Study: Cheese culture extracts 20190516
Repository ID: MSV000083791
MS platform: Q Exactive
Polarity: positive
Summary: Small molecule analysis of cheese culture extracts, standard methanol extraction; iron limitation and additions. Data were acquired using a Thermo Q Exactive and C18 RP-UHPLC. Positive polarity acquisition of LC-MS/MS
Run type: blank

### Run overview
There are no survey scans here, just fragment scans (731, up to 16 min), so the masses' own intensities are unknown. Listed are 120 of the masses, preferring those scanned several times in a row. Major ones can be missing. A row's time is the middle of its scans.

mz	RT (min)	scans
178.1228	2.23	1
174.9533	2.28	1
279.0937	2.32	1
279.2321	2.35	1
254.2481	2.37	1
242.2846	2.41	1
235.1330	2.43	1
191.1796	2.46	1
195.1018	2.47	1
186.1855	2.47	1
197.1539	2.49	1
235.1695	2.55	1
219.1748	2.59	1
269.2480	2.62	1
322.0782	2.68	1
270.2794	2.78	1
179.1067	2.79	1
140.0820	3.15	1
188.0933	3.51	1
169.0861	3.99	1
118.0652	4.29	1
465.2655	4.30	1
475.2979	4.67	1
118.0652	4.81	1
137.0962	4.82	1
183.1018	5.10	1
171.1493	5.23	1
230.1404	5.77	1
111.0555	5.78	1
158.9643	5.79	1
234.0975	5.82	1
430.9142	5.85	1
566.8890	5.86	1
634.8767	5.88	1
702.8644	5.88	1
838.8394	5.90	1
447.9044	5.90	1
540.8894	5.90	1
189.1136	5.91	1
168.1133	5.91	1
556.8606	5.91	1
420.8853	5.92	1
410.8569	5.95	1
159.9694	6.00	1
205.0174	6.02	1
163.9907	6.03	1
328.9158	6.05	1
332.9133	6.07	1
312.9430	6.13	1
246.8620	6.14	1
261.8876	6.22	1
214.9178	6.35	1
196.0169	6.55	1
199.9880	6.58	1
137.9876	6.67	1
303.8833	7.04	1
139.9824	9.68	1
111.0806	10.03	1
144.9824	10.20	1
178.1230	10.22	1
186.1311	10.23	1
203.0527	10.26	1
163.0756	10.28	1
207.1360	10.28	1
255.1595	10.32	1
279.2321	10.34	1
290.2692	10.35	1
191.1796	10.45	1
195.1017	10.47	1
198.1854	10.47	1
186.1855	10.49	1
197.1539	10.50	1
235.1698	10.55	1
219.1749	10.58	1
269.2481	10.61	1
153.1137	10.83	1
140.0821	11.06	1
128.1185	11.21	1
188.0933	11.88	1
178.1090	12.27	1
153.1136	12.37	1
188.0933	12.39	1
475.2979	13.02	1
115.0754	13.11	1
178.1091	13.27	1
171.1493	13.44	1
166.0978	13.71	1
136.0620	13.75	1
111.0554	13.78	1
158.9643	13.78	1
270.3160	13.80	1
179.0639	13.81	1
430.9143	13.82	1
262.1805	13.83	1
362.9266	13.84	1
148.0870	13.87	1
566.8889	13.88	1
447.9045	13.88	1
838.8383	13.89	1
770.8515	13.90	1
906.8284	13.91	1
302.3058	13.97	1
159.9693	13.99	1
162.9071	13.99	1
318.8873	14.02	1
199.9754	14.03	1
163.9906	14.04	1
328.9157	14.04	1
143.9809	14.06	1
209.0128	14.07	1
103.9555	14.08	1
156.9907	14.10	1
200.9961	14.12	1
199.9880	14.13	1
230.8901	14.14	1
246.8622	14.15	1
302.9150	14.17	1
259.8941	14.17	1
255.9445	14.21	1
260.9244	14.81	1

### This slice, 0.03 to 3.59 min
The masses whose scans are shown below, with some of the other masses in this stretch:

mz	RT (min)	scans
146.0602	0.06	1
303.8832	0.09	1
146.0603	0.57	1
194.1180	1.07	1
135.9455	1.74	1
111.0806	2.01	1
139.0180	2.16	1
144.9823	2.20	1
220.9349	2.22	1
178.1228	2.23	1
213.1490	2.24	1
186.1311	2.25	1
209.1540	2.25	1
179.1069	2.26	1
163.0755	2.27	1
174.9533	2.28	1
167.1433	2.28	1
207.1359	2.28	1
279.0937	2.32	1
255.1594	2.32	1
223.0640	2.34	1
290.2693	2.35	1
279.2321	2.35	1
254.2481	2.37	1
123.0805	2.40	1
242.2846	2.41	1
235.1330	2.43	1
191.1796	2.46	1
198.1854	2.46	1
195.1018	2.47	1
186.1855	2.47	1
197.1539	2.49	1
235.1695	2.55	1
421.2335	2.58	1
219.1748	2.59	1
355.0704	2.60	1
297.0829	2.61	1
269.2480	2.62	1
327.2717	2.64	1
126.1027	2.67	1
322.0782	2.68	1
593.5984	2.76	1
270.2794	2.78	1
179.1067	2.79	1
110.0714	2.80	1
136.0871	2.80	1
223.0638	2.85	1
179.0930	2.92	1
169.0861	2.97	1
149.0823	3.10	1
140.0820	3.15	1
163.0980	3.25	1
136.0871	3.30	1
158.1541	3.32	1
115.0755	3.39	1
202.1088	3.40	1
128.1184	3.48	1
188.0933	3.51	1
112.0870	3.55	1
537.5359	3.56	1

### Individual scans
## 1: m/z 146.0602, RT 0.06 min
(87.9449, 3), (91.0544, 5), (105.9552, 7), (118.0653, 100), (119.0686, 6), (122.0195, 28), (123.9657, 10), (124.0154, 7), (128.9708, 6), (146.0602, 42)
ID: The ion is C9H8NO+. (p = 1.00). Likely class: Indoles and derivatives.
Peak assignments: 91.0544 C7H7+ loss of C2HNO | 118.0653 C8H8N+ loss of CO | 146.0602 C9H8NO+ (precursor)

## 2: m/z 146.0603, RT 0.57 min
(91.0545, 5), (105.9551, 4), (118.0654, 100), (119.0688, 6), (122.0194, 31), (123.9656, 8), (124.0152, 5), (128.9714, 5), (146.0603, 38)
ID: The ion is C9H8NO+. (p = 1.00). Likely class: Indoles and derivatives.
Peak assignments: 91.0545 C7H7+ loss of C2HNO | 118.0654 C8H8N+ loss of CO | 146.0603 C9H8NO+ (precursor)

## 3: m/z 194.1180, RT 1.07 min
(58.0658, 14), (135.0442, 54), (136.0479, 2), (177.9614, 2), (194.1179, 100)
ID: C11H16NO2+; most likely C11H15NO2 as [M+H]+. No structure assigned. (p = 0.92).
Chance of each structure for C11H15NO2 [M+H]+: 0.25 1,3-Benzodioxolylbutanamine, CCC(N)Cc1ccc2c(c1)OCO2 | 0.04 3-[[ethyl(methyl)amino]methyl]benzoic acid, CCN(C)Cc1cccc(C(=O)O)c1 | 0.71 other
Peak assignments: 58.0658 C3H8N+ loss of C8H8O2 | 135.0442 C8H7O2+ loss of C3H9N | 194.1179 C11H16NO2+ (precursor)

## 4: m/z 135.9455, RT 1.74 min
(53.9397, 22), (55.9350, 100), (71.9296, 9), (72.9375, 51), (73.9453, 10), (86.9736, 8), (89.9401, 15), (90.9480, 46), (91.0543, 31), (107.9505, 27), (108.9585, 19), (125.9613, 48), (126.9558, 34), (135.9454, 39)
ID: Likely inorganic or metal-containing ion. (p = 0.80)

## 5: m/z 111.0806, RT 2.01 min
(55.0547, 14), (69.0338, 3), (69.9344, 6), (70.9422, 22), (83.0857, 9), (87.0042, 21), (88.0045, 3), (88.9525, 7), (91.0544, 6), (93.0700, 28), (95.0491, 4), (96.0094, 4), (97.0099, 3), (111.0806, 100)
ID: The ion is C7H11O+.

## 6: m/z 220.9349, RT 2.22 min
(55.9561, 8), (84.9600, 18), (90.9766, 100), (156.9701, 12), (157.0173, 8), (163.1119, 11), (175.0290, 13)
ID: Likely inorganic or metal-containing ion. (p = 0.65)

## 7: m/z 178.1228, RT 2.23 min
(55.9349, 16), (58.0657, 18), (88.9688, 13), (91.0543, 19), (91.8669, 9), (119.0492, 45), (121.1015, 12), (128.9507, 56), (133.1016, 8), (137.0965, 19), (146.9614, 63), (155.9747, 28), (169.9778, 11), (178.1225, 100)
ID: The ion is C11H16NO+.

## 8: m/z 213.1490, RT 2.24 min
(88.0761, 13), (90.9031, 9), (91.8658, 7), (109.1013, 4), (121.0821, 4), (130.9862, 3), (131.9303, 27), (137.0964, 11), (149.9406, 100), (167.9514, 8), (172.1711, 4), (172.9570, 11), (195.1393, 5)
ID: Likely inorganic or metal-containing ion. (p = 0.80)

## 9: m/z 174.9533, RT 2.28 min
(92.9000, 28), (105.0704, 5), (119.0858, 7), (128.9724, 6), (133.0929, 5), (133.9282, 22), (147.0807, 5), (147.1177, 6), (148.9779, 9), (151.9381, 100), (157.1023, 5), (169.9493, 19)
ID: Likely inorganic or metal-containing ion. (p = 0.80)

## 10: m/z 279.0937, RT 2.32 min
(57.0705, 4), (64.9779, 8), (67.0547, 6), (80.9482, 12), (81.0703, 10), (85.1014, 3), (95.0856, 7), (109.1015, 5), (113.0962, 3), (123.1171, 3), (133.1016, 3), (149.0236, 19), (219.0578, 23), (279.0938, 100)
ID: Ion formula probably C18H16OP+. This scan alone may not settle the call.

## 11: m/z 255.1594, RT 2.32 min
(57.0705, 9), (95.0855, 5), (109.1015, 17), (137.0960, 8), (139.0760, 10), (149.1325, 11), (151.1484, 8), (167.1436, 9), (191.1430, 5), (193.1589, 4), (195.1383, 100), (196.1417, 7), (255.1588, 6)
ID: C14H23O4+; most likely C14H22O4 as [M+H]+. No structure assigned. (p = 0.90).
Peak assignments: 57.0705 C4H9+ loss of C10H14O4 | 95.0855 C7H11+ loss of C7H12O4 | 109.1015 C8H13+ loss of C6H10O4 | 137.0960 C9H13O+ loss of C5H10O3 | 139.0760 C8H11O2+ loss of C6H12O2 | 149.1325 C11H17+ loss of C3H6O4 | 151.1484 C11H19+ loss of C3H4O4 | 167.1436 C11H19O+ loss of C3H4O3 | 191.1430 C13H19O+ loss of CH2O2 + H2O | 193.1589 C13H21O+ loss of CH2O3 | 195.1383 C12H19O2+ loss of C2H4O2 | 255.1588 C14H23O4+ (precursor)

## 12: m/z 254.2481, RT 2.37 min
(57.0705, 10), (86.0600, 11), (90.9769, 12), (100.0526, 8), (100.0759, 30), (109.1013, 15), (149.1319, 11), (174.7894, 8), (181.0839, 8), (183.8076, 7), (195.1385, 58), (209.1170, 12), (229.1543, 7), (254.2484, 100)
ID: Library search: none. No formula scored well. By mass alone: 109.1013 C8H13+, 100.0759 C5H10NO+, 86.0600 C4H8NO+, 57.0705 C4H9+.

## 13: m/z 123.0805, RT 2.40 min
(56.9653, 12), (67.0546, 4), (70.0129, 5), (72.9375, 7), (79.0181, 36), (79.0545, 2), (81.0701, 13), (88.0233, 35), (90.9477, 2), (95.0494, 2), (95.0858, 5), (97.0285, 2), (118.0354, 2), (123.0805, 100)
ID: C8H11O+; most likely C8H10O as [M+H]+. No structure assigned.

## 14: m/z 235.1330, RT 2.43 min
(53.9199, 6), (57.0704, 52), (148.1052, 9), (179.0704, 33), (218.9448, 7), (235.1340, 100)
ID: C14H19O3+; most likely C14H18O3 as [M+H]+. No structure assigned. (p = 0.81).
Peak assignments: 57.0704 C4H9+ loss of C10H10O3 | 179.0704 C10H11O3+ loss of C4H8 | 235.1340 C14H19O3+ (precursor)

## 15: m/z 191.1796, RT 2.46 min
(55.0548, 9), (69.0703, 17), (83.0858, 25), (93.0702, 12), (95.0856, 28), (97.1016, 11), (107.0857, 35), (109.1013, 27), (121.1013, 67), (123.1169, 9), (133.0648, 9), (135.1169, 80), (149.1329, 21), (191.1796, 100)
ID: The ion is C14H23+. (p = 1.00).
Peak assignments: 55.0548 C4H7+ loss of C10H16 | 69.0703 C5H9+ loss of C9H14 | 83.0858 C6H11+ loss of C8H12 | 93.0702 C7H9+ loss of C7H14 | 95.0856 C7H11+ loss of C7H12 | 97.1016 C7H13+ loss of C7H10 | 107.0857 C8H11+ loss of C6H12 | 109.1013 C8H13+ loss of C6H10 | 121.1013 C9H13+ loss of C5H10 | 123.1169 C9H15+ loss of C5H8 | 135.1169 C10H15+ loss of C4H8 | 149.1329 C11H17+ loss of C3H6 | 191.1796 C14H23+ (precursor)

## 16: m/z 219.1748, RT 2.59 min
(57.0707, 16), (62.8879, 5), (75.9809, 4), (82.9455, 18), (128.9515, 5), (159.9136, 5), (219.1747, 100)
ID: Ion formula probably C15H23O+.

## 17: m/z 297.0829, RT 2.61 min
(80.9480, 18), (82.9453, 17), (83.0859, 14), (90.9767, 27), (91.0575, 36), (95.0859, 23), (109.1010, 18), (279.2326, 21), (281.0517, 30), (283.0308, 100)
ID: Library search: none. No formula scored well. By mass alone: 95.0859 C7H11+, 83.0859 C6H11+.

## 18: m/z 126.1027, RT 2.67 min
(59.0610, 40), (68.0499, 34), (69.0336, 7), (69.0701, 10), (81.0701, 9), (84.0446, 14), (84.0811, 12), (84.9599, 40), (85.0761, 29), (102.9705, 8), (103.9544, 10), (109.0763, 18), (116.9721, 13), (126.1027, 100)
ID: The ion is C6H12N3+. (p = 1.00).
Peak assignments: 59.0610 C2H7N2+ loss of C4H5N | 68.0499 C4H6N+ loss of C2H6N2 | 69.0701 C5H9+ loss of CH3N3 | 84.0811 C5H10N+ loss of CH2N2 | 85.0761 C4H9N2+ loss of C2H3N | 109.0763 C6H9N2+ loss of NH3 | 126.1027 C6H12N3+ (precursor)

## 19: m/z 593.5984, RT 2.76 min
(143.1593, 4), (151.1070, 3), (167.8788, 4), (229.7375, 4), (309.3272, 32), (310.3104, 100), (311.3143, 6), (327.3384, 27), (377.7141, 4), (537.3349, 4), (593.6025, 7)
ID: Tentatively CCCCCCCCCCCCCCCCCC(=O)NCCNC(=O)CCCCCCCCCCCCCCCCC or a related isomer (C38H76N2O2, [M+H]+). (p = 0.52). Likely class: Fatty Acyls.
Chance of each structure for C38H76N2O2 [M+H]+: 0.44 CCCCCCCCCCCCCCCCCC(=O)NCCNC(=O)CCCCCCCCCCCCCCCCC | 0.56 other
Peak assignments: 309.3272 C20H41N2+ | 310.3104 C20H40NO+ | 327.3384 C20H43N2O+ | 593.6025 C38H77N2O2+ (precursor)

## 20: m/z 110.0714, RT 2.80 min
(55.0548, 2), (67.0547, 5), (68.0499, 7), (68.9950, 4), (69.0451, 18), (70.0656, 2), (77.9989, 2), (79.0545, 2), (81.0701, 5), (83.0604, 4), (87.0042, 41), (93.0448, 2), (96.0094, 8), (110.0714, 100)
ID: The ion is C5H8N3+.

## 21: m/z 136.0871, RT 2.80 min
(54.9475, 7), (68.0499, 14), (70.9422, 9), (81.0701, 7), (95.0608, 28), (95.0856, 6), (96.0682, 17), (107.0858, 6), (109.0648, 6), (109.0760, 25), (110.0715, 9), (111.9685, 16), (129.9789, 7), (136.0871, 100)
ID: The ion is C7H10N3+. This scan alone may not settle the call. (p = 0.92).
Peak assignments: 68.0499 C4H6N+ loss of C3H4N2 | 81.0701 C6H9+ loss of CHN3 | 95.0608 C5H7N2+ loss of C2H3N | 109.0760 C6H9N2+ loss of HCN | 110.0715 C5H8N3+ loss of C2H2 | 136.0871 C7H10N3+ (precursor)

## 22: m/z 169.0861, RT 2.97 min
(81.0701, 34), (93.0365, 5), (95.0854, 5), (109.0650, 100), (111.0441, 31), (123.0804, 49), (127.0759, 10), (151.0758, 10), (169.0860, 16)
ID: C9H13O3+; most likely C9H12O3 as [M+H]+. No structure assigned. (p = 0.96).
Chance of each structure for C9H12O3 [M+H]+: 0.23 3-methyl-2-(3-oxobutyl)-2H-furan-5-one, CC(=O)CCC1OC(=O)C=C1C | 0.10 3,5-dimethyl-5-(2-oxopropyl)furan-2-one, CC(=O)CC1(C)C=C(C)C(=O)O1 | 0.05 CC(=O)CCC1=C(C)COC1=O (in silico) | 0.62 other
Peak assignments: 81.0701 C6H9+ loss of C3H4O3 | 95.0854 C7H11+ loss of C2H2O3 | 109.0650 C7H9O+ loss of C2H4O2 | 111.0441 C6H7O2+ loss of C3H6O | 123.0804 C8H11O+ loss of CH2O2 | 127.0759 C7H11O2+ loss of C2H2O | 151.0758 C9H11O2+ loss of H2O | 169.0860 C9H13O3+ (precursor)

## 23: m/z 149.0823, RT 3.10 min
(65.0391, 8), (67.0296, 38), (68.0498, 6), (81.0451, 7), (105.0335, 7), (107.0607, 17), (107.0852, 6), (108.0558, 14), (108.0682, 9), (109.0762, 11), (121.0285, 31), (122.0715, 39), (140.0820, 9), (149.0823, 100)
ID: The ion is C7H9N4+. (p = 1.00).
Peak assignments: 65.0391 C5H5+ loss of C2H4N4 | 67.0296 C3H3N2+ loss of C4H6N2 | 68.0498 C4H6N+ loss of C3H3N3 | 81.0451 C4H5N2+ loss of C3H4N2 | 107.0607 C6H7N2+ loss of CH2N2 | 108.0558 C5H6N3+ loss of C2H3N | 108.0682 C6H8N2+• | 109.0762 C6H9N2+ loss of CN2 | 122.0715 C6H8N3+ loss of HCN | 149.0823 C7H9N4+ (precursor)

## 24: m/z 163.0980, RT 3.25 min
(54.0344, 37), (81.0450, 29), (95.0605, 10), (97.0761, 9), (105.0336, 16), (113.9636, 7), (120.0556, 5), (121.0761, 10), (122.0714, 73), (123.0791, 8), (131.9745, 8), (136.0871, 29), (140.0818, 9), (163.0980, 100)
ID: The ion is C8H11N4+. (p = 1.00).
Peak assignments: 54.0344 C3H4N+ loss of C5H7N3 | 81.0450 C4H5N2+ loss of C4H6N2 | 95.0605 C5H7N2+ loss of C3H4N2 | 97.0761 C5H9N2+ loss of C3H2N2 | 120.0556 C6H6N3+ loss of C2H5N | 121.0761 C7H9N2+ loss of CH2N2 | 122.0714 C6H8N3+ loss of C2H3N | 123.0791 C6H9N3+• | 136.0871 C7H10N3+ loss of HCN | 163.0980 C8H11N4+ (precursor)

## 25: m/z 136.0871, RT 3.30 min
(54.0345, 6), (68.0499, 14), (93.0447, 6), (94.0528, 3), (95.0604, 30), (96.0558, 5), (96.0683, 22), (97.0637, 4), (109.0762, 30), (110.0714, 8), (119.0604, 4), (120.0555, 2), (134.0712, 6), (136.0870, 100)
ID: The ion is C7H10N3+. (p = 0.94).
Peak assignments: 54.0345 C3H4N+ loss of C4H6N2 | 68.0499 C4H6N+ loss of C3H4N2 | 93.0447 C5H5N2+ loss of C2H5N | 95.0604 C5H7N2+ loss of C2H3N | 96.0558 C4H6N3+ loss of C3H4 | 109.0762 C6H9N2+ loss of HCN | 110.0714 C5H8N3+ loss of C2H2 | 119.0604 C7H7N2+ loss of NH3 | 120.0555 C6H6N3+ loss of CH4 | 136.0870 C7H10N3+ (precursor)

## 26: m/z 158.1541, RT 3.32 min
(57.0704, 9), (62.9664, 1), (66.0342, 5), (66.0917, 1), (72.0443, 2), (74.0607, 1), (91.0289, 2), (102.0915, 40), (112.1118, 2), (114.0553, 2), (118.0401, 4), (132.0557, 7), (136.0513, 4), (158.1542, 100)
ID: C9H20NO+; most likely C9H19NO as [M+H]+. No structure assigned. (p = 0.93).
Chance of each structure for C9H19NO [M+H]+: 0.18 N,N-dibutylformamide, CCCCN(C=O)CCCC | 0.06 N-tert-butyl-2,2-dimethylpropanamide, CC(C)(C)NC(=O)C(C)(C)C | 0.76 other
Peak assignments: 57.0704 C4H9+ loss of C5H11NO | 102.0915 C5H12NO+ loss of C4H8 | 112.1118 C7H14N+ loss of C2H6O | 158.1542 C9H20NO+ (precursor)

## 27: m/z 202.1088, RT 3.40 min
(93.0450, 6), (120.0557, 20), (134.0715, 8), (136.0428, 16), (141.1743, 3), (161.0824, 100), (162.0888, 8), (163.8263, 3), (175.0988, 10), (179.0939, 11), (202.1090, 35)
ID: The ion is C10H12N5+. (p = 0.99).
Peak assignments: 93.0450 C5H5N2+ loss of C5H7N3 | 120.0557 C6H6N3+ loss of C4H6N2 | 134.0715 C7H8N3+ loss of C3H4N2 | 161.0824 C8H9N4+ loss of C2H3N | 175.0988 C9H11N4+ loss of HCN | 202.1090 C10H12N5+ (precursor)

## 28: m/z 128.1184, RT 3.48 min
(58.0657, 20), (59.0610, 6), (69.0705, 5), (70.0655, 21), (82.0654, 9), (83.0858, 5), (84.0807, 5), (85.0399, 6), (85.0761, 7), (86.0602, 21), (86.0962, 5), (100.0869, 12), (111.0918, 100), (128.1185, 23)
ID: The ion is C6H14N3+. (p = 1.00).
Chance of each structure for C6H13N3 [M+H]+: 0.05 3-(3-aminopropylamino)propanenitrile, N#CCCNCCCN | 0.05 (2-methyl-1,4,5,6-tetrahydropyrimidin-6-yl)methanamine, CC1=NCCC(CN)N1 | 0.90 other
Peak assignments: 58.0657 C3H8N+ loss of C3H6N2 | 59.0610 C2H7N2+ loss of C4H7N | 69.0705 C5H9+ loss of CH5N3 | 70.0655 C4H8N+ loss of C2H6N2 | 82.0654 C5H8N+ loss of CH6N2 | 84.0807 C5H10N+ loss of CH4N2 | 85.0761 C4H9N2+ loss of C2H5N | 86.0962 C5H12N+ loss of CH2N2 | 100.0869 C4H10N3+ loss of C2H4 | 111.0918 C6H11N2+ loss of NH3 | 128.1185 C6H14N3+ (precursor)

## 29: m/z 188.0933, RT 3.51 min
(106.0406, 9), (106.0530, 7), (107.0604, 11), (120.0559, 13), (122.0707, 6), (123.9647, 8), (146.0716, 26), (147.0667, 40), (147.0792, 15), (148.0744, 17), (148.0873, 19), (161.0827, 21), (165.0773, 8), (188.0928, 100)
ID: The ion is C9H10N5+. (p = 0.99).
Peak assignments: 106.0406 C5H4N3+ loss of C4H6N2 | 106.0530 C6H6N2+• | 107.0604 C6H7N2+ loss of C3H3N3 | 120.0559 C6H6N3+ loss of C3H4N2 | 122.0707 C6H8N3+ loss of C3H2N2 | 146.0716 C8H8N3+ loss of CH2N2 | 147.0667 C7H7N4+ loss of C2H3N | 147.0792 C8H9N3+• | 148.0744 C7H8N4+• | 148.0873 C8H10N3+ loss of CN2 | 161.0827 C8H9N4+ loss of HCN | 188.0928 C9H10N5+ (precursor)

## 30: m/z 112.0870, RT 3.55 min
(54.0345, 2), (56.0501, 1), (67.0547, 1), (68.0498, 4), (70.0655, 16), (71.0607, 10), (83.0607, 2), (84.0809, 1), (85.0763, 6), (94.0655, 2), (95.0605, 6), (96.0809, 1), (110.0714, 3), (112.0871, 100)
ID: The ion is C5H10N3+. (p = 1.00).
Peak assignments: 54.0345 C3H4N+ loss of C2H6N2 | 56.0501 C3H6N+ loss of C2H4N2 | 68.0498 C4H6N+ loss of CH4N2 | 70.0655 C4H8N+ loss of CH2N2 | 71.0607 C3H7N2+ loss of C2H3N | 83.0607 C4H7N2+ loss of CH3N | 85.0763 C4H9N2+ loss of HCN | 95.0605 C5H7N2+ loss of NH3 | 112.0871 C5H10N3+ (precursor)

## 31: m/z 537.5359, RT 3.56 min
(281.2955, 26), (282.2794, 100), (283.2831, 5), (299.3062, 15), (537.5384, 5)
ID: Tentatively N-[2-(hexadecanoylamino)ethyl]hexadecanamide, CCCCCCCCCCCCCCCC(=O)NCCNC(=O)CCCCCCCCCCCCCCC or a related isomer (C34H68N2O2, [M+H]+). (p = 0.51). Likely class: Fatty Acyls.
Chance of each structure for C34H68N2O2 [M+H]+: 0.40 N-[2-(hexadecanoylamino)ethyl]hexadecanamide, CCCCCCCCCCCCCCCC(=O)NCCNC(=O)CCCCCCCCCCCCCCC | 0.60 other
Peak assignments: 281.2955 C18H37N2+ | 282.2794 C18H36NO+ | 299.3062 C18H39N2O+ | 537.5384 C34H69N2O2+ (precursor)

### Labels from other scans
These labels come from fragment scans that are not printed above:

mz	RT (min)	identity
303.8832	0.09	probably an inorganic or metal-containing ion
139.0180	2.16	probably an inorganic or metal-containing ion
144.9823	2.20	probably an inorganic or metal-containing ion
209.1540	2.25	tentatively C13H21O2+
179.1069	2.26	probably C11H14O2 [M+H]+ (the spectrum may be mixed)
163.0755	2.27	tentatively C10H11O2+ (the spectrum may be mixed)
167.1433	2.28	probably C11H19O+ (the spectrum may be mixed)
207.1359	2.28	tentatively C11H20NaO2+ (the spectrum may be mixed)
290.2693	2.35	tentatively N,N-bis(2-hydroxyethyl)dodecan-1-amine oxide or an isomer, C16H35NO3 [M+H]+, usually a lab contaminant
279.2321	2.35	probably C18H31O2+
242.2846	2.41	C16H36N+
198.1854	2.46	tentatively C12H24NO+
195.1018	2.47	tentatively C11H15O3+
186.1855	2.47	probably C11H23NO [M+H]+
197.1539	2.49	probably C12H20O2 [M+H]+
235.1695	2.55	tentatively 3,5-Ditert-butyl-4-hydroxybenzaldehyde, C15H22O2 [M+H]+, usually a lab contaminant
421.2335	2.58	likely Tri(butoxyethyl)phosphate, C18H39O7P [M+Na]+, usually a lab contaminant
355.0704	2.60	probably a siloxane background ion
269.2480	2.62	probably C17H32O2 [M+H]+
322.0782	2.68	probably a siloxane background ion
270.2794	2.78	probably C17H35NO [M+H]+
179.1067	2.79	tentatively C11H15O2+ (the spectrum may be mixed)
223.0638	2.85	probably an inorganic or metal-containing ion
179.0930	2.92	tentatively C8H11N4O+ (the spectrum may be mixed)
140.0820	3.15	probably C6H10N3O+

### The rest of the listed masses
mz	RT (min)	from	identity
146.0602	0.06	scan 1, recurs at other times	C9H8NO+ (perhaps background, or a peak's tail)
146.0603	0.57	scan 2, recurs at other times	C9H8NO+ (perhaps background, or a peak's tail)
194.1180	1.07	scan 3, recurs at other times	probably C11H15NO2 [M+H]+ (perhaps background, or a peak's tail)
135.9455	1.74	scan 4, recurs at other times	probably an inorganic or metal-containing ion (perhaps background, or a peak's tail)
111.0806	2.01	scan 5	probably C7H11O+
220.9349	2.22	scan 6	probably an inorganic or metal-containing ion
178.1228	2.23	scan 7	probably C11H16NO+
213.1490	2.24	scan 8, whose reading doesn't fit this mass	unlabelled
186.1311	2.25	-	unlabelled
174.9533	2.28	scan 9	probably an inorganic or metal-containing ion
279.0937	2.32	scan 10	tentatively C18H16OP+
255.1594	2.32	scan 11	probably C14H22O4 [M+H]+
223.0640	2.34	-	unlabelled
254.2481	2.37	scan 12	unlabelled
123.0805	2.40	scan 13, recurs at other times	probably C8H10O [M+H]+ (perhaps background, or a peak's tail)
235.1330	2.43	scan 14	probably C14H18O3 [M+H]+
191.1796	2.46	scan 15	C14H23+
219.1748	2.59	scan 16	tentatively C15H23O+
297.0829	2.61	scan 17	unlabelled
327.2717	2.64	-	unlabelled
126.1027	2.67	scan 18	C6H12N3+
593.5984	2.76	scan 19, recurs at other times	tentatively CCCCCCCCCCCCCCCCCC(=O)NCCNC(=O)CCCCCCCCCCCCCCCCC or an isomer, C38H76N2O2 [M+H]+, usually a lab contaminant (perhaps background, or a peak's tail)
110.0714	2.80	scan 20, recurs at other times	probably C5H8N3+ (perhaps background, or a peak's tail)
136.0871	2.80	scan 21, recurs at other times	probably C7H10N3+ (perhaps background, or a peak's tail)
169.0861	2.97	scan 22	probably C9H12O3 [M+H]+
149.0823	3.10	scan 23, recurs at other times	C7H9N4+ (perhaps background, or a peak's tail)
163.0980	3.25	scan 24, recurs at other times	C8H11N4+ (perhaps background, or a peak's tail)
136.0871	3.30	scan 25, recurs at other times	C7H10N3+ (perhaps background, or a peak's tail)
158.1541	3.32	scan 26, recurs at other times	probably C9H19NO [M+H]+ (perhaps background, or a peak's tail)
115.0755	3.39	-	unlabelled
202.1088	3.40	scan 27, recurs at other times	C10H12N5+ (perhaps background, or a peak's tail)
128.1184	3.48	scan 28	C6H14N3+
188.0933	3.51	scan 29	C9H10N5+
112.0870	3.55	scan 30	C5H10N3+
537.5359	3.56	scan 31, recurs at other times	tentatively N-[2-(hexadecanoylamino)ethyl]hexadecanamide or an isomer, C34H68N2O2 [M+H]+, usually a lab contaminant (perhaps background, or a peak's tail)